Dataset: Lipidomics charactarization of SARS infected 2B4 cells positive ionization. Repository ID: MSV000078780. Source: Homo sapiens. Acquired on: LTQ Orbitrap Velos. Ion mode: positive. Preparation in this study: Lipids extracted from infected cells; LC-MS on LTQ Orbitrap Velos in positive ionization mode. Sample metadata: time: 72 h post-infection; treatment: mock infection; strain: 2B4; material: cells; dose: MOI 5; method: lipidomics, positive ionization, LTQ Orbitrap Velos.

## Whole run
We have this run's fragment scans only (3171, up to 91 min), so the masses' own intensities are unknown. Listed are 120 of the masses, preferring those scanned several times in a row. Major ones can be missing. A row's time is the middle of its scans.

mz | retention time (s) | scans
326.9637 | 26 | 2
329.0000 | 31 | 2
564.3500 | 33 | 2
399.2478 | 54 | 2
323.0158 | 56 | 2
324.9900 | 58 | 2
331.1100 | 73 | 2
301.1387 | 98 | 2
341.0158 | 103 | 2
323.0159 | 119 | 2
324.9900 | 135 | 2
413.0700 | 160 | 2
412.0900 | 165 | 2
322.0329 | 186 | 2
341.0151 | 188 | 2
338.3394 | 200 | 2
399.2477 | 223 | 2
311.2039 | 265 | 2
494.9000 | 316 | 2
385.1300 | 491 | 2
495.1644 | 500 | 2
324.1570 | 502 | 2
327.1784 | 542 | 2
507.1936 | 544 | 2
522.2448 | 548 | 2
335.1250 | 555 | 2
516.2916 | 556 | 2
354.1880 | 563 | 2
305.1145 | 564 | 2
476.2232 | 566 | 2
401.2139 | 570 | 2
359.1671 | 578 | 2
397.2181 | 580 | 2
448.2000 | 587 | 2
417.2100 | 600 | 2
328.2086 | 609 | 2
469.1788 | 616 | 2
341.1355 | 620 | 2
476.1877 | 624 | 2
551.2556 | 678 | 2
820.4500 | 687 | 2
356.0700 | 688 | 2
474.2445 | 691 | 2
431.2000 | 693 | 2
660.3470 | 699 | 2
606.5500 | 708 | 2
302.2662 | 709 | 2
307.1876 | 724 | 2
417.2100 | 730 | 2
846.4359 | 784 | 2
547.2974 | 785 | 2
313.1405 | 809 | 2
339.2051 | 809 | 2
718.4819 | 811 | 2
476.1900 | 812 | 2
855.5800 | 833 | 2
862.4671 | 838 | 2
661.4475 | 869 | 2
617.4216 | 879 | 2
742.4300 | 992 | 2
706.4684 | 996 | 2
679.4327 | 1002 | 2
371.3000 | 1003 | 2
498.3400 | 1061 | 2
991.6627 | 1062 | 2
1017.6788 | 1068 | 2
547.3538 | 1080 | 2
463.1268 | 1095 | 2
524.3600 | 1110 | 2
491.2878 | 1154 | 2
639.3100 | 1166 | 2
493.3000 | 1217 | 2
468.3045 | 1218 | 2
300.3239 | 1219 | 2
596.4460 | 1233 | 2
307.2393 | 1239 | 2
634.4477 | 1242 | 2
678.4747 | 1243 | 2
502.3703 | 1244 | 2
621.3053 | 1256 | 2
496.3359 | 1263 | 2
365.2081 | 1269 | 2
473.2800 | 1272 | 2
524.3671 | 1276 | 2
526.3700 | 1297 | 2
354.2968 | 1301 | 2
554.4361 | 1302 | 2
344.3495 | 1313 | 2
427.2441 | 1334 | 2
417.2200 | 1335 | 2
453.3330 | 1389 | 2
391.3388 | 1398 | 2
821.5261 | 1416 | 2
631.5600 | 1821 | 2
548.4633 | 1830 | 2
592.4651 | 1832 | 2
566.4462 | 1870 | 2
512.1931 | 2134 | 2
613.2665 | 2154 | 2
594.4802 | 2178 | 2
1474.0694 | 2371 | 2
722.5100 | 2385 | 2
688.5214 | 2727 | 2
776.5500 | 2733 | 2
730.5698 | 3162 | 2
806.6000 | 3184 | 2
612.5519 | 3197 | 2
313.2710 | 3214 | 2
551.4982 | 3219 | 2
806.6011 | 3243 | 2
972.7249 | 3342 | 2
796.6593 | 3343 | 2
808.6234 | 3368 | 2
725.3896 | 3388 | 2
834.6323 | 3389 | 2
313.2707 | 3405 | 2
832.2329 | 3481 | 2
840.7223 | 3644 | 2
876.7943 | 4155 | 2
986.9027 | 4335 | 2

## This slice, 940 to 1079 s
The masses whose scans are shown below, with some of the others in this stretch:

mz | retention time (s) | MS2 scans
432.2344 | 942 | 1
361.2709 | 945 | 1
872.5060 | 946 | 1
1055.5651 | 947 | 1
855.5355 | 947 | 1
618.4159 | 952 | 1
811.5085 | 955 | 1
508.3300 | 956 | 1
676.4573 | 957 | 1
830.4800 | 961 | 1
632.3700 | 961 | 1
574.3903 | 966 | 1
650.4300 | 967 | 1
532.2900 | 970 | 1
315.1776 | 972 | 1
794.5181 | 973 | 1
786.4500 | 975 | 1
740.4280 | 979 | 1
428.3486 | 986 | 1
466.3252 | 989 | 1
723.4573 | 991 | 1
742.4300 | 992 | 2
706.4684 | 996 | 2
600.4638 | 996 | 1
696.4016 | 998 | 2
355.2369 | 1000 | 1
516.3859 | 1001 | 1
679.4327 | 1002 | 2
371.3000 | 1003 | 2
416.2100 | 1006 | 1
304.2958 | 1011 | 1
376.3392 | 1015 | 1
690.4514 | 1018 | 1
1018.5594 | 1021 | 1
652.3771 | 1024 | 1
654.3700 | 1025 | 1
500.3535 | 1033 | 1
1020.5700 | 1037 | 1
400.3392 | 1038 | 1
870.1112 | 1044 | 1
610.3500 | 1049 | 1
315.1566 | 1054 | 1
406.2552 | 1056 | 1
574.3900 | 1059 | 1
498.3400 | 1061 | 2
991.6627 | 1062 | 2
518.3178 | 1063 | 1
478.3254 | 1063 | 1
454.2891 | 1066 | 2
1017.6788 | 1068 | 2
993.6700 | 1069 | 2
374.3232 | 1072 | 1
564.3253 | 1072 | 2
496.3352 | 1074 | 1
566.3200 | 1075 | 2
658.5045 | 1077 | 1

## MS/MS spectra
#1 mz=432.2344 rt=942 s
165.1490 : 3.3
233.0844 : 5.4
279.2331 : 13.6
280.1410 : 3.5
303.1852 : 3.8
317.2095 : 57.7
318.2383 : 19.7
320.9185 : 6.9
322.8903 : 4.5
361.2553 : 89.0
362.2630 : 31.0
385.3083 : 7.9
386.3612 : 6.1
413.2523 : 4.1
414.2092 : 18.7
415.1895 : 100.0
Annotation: Tentative composition C24H34NO6+. A better scan would help confirm this. Much of the strong signal is not assigned to this ion.

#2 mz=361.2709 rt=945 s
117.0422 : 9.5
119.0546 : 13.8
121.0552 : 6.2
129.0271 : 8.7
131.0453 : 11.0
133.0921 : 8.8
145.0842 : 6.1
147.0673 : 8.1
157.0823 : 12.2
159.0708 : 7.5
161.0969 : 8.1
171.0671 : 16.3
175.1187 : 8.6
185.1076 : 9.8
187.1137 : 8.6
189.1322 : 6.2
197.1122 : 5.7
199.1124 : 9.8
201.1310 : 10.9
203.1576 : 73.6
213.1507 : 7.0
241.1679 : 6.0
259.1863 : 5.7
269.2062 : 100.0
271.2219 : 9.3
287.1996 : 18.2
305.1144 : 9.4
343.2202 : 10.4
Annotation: Fragment formulas: 287.1996 C19H27O2+, 145.0842 C7H13O3+. Tentative composition C23H37O3+. Much of the strong signal is not assigned to this ion.

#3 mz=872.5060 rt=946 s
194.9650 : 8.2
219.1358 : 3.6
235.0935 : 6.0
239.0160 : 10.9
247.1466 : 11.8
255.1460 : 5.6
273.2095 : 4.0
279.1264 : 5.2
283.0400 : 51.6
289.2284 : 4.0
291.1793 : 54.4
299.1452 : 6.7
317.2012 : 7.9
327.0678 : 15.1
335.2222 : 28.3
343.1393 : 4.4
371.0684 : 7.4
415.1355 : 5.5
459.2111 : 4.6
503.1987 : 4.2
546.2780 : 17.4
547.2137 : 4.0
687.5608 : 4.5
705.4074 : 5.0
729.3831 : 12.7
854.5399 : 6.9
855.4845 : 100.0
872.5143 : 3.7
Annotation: Tentative composition C48H74NO13+. A better scan would help confirm this.

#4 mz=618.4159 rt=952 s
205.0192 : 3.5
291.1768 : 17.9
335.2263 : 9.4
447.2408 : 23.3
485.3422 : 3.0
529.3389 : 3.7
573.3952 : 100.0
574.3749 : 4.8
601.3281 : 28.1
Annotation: [M+NH4]+ of C32H56O10; best candidate, uncertain: CCCCCCCCCc1ccc(OCCOCCOCCOCCOCCOCCOCCOCCC(=O)O)cc1. A better scan would help confirm this.
Possible structures for C32H56O10 [M+NH4]+ (probability): CCCCCCCCCc1ccc(OCCOCCOCCOCCOCCOCCOCCOCCC(=O)O)cc1, p=56% | not listed, p=44%

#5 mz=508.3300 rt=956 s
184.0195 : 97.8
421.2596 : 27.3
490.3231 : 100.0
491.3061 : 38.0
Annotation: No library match. Candidate ion formulas, none certain: C25H47N3NaO6+, score 0.18.

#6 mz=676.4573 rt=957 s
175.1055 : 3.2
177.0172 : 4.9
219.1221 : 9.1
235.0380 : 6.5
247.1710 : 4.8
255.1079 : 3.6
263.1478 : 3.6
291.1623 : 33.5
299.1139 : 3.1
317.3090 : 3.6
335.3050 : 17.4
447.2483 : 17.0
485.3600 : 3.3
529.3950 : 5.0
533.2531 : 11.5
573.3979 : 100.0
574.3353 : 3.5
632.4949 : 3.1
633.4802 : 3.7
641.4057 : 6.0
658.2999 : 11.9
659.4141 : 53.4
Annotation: The ion is C35H66NO11+. A better scan would help confirm this.

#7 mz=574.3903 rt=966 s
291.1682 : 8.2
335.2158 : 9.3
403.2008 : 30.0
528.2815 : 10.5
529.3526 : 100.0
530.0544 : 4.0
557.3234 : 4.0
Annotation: Tentative composition C30H56NO9+. A better scan would help confirm this. Much of the strong signal is not assigned to this ion.

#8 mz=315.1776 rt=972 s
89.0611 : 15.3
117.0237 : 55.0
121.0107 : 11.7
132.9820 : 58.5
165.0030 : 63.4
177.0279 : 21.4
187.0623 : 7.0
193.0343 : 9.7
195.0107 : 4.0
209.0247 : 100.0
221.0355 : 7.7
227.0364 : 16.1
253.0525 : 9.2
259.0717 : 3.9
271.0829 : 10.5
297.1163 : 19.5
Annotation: The ion is C16H27O6+. A better scan would help confirm this. Much of the strong signal is not assigned to this ion.

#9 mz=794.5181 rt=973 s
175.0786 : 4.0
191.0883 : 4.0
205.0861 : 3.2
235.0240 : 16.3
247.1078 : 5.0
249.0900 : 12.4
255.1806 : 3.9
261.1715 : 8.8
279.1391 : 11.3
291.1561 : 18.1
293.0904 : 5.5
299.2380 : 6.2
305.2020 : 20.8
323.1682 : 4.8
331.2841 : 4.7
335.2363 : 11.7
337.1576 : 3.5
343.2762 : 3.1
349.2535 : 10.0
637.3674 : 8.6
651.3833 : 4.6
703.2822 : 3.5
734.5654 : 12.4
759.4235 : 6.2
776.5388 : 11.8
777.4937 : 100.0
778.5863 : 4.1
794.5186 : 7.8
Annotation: Ion C40H76NO14+, likely [M+NH4]+ of C40H72O14; structure open. A better scan would help confirm this.
Possible structures for C40H72O14 [M+NH4]+ (probability): CCCCCCCCCc1ccc(OCCOCCOCCOCCOCCOCCOCCOCCOCCOCCOCCOCC(=O)OC)cc1, p=39% | CCCCCCCCCc1ccc(OCCOCCOCCOCCOCCOCCOCCOCCOCCOCCOCCOCCC(=O)O)cc1, p=11% | not listed, p=50%

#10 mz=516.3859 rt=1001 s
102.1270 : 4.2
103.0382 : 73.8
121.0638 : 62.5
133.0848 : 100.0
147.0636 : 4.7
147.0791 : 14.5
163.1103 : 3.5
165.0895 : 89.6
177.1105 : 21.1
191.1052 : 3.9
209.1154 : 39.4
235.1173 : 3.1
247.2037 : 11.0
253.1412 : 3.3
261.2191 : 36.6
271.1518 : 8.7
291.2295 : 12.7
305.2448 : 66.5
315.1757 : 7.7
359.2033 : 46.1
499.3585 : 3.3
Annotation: Fragment formulas: 165.0895 C10H13O2+, 103.0382 C4H7O3+. Ion C28H54NO7+, likely [M+NH4]+ of C28H50O7; structure open.

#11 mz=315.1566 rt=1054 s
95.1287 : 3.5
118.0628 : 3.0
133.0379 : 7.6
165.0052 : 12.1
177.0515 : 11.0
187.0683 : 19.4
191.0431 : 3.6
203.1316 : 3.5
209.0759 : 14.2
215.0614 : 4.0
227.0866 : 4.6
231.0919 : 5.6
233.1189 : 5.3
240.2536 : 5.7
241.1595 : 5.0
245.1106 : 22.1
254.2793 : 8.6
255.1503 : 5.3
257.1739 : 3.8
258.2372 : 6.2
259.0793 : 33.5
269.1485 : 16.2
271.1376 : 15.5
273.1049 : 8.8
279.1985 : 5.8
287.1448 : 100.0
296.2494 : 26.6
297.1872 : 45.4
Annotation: Tentative composition C19H23O4+. A better scan would help confirm this.

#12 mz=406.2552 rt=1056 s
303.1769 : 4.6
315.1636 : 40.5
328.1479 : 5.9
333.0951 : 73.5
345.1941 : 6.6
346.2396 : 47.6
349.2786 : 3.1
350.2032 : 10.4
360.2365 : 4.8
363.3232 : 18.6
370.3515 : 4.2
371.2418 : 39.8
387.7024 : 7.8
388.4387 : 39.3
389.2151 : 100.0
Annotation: Tentative composition C23H36NO5+. Much of the strong signal is not assigned to this ion.

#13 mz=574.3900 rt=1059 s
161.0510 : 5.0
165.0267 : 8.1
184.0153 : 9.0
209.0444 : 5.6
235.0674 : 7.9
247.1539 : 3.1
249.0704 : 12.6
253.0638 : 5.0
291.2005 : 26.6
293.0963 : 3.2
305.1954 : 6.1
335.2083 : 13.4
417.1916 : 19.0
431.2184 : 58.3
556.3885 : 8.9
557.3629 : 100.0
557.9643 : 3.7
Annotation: The ion is C30H56NO9+. A better scan would help confirm this.

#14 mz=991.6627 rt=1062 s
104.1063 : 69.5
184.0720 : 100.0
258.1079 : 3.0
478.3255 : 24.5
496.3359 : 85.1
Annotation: Assigned ions: 496.3359 C24H51NO7P+, 478.3255 C24H49NO6P+, 184.0720 C5H15NO4P+, 104.1063 C5H14NO+. The ion is C48H101N2O14P2+. Likely class: Glycerophospholipids.

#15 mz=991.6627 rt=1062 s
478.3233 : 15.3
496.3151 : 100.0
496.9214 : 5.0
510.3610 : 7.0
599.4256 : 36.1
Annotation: The ion is C48H101N2O14P2+. A better scan would help confirm this.

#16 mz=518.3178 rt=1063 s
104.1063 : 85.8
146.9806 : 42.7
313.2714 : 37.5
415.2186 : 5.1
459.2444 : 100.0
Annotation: Peaks explained: 459.2444 C21H41NaO7P+, 104.1063 C5H14NO+. Likely the lipid LPC 16:0 (C24H50NO7P, [M+Na]+).

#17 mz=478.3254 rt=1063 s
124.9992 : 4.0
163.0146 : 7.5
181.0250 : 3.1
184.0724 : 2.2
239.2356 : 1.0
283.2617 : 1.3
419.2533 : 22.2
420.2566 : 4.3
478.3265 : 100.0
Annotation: Fragment formulas: 419.2533 C21H40O6P+, 163.0146 C5H8O4P+, 124.9992 C2H6O4P+. The ion is C24H49NO6P+. Likely class: Glycerophospholipids.

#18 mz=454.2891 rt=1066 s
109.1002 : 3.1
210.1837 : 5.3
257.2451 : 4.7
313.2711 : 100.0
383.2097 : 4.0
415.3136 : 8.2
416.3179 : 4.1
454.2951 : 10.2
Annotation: Assigned ions: 313.2711 C19H37O3+, 257.2451 C16H33O2+, 210.1837 C13H24NO+. LPE 16:0, C21H44NO7P, [M+H]+; lysophosphatidylethanolamine by its class-specific fragments. Branching and the place of the chain on the backbone are not determined.

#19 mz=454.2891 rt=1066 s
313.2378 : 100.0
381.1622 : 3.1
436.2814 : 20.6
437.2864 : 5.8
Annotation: The ion is C21H45NO7P+. A better scan would help confirm this.

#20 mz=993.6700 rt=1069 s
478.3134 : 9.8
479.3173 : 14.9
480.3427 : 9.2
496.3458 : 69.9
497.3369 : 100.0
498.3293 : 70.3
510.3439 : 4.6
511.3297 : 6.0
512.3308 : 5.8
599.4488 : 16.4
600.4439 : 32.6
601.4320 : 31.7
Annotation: Tentative composition C48H101N2O14P2+. The selected precursor is its M+2 isotope peak.

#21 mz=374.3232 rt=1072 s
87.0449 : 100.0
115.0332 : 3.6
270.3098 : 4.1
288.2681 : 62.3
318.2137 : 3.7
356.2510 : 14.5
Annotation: Tentative composition C21H44NO4+. A better scan would help confirm this.

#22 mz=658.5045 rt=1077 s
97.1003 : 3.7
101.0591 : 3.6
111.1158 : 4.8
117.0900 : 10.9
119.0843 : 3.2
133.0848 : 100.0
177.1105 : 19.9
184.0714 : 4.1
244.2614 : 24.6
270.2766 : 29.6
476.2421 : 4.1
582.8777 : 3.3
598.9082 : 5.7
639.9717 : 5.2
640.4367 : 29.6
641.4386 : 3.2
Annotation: Tentative composition C33H72NO11+.

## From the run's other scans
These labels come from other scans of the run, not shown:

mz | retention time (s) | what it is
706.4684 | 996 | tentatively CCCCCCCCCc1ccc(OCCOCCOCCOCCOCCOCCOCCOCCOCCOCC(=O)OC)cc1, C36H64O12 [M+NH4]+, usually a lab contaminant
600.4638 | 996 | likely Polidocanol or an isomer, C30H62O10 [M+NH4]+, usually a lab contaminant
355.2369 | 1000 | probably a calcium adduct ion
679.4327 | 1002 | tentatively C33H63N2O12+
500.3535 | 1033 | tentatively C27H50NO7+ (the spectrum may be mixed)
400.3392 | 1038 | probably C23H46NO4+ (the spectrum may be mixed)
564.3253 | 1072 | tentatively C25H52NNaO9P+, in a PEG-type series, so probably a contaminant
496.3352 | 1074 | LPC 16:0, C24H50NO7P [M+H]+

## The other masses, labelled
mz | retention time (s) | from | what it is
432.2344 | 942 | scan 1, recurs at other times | tentatively C24H34NO6+ (the spectrum may be mixed) (perhaps background, or a peak's tail)
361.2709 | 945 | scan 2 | tentatively C23H37O3+ (the spectrum may be mixed)
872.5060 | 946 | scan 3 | tentatively C48H74NO13+, in a PEG-type series, so probably a contaminant
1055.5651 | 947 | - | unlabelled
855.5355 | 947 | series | likely an ethoxylated polymer, in a series with steps of C2H4O
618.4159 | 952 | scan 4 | tentatively CCCCCCCCCc1ccc(OCCOCCOCCOCCOCCOCCOCCOCCC(=O)O)cc1, C32H56O10 [M+NH4]+, usually a lab contaminant
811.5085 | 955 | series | likely an ethoxylated polymer, in a series with steps of C2H4O
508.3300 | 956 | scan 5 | unlabelled
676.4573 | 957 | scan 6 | probably C35H66NO11+
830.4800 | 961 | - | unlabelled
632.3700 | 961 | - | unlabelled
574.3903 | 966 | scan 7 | tentatively C30H56NO9+ (the spectrum may be mixed)
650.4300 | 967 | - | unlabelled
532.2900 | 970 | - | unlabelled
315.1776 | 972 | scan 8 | probably C16H27O6+ (the spectrum may be mixed)
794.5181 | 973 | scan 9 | probably C40H72O14 [M+NH4]+
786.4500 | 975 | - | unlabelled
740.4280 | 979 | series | likely an ethoxylated polymer, in a series with steps of C2H4O
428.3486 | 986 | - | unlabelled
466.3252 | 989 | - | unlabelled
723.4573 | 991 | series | likely an ethoxylated polymer, in a series with steps of C2H4O
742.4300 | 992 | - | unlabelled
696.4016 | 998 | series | likely an ethoxylated polymer, in a series with steps of C2H4O
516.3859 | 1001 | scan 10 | probably C28H50O7 [M+NH4]+
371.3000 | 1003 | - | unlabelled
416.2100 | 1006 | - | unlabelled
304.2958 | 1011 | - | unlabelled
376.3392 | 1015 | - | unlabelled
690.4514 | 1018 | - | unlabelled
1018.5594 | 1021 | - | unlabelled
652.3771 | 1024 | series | likely an ethoxylated polymer, in a series with steps of C2H4O
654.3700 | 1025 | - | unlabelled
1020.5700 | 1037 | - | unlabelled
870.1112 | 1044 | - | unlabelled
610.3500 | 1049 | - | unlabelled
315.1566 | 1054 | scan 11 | tentatively C19H23O4+
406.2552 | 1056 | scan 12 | tentatively C23H36NO5+ (the spectrum may be mixed)
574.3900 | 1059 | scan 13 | probably C30H56NO9+
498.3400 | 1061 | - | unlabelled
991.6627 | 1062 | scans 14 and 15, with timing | probably [2M+H]+ of the molecule that gives 518.3178 (likely LPC 16:0)
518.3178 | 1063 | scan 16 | likely LPC 16:0, C24H50NO7P [M+Na]+
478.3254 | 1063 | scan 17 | C24H49NO6P+
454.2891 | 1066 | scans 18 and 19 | LPE 16:0, C21H44NO7P [M+H]+
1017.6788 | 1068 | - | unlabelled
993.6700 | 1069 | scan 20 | perhaps an isotope peak of C48H101N2O14P2+
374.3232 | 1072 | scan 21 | tentatively C21H44NO4+
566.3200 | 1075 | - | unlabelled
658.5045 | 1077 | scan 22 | tentatively C33H72NO11+

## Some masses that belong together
- At 1063 s, 2 masses probably come from one molecule, likely LPC 16:0 (C24H50NO7P): 518.3178 [M+Na]+ and 991.6627 [2M+H]+.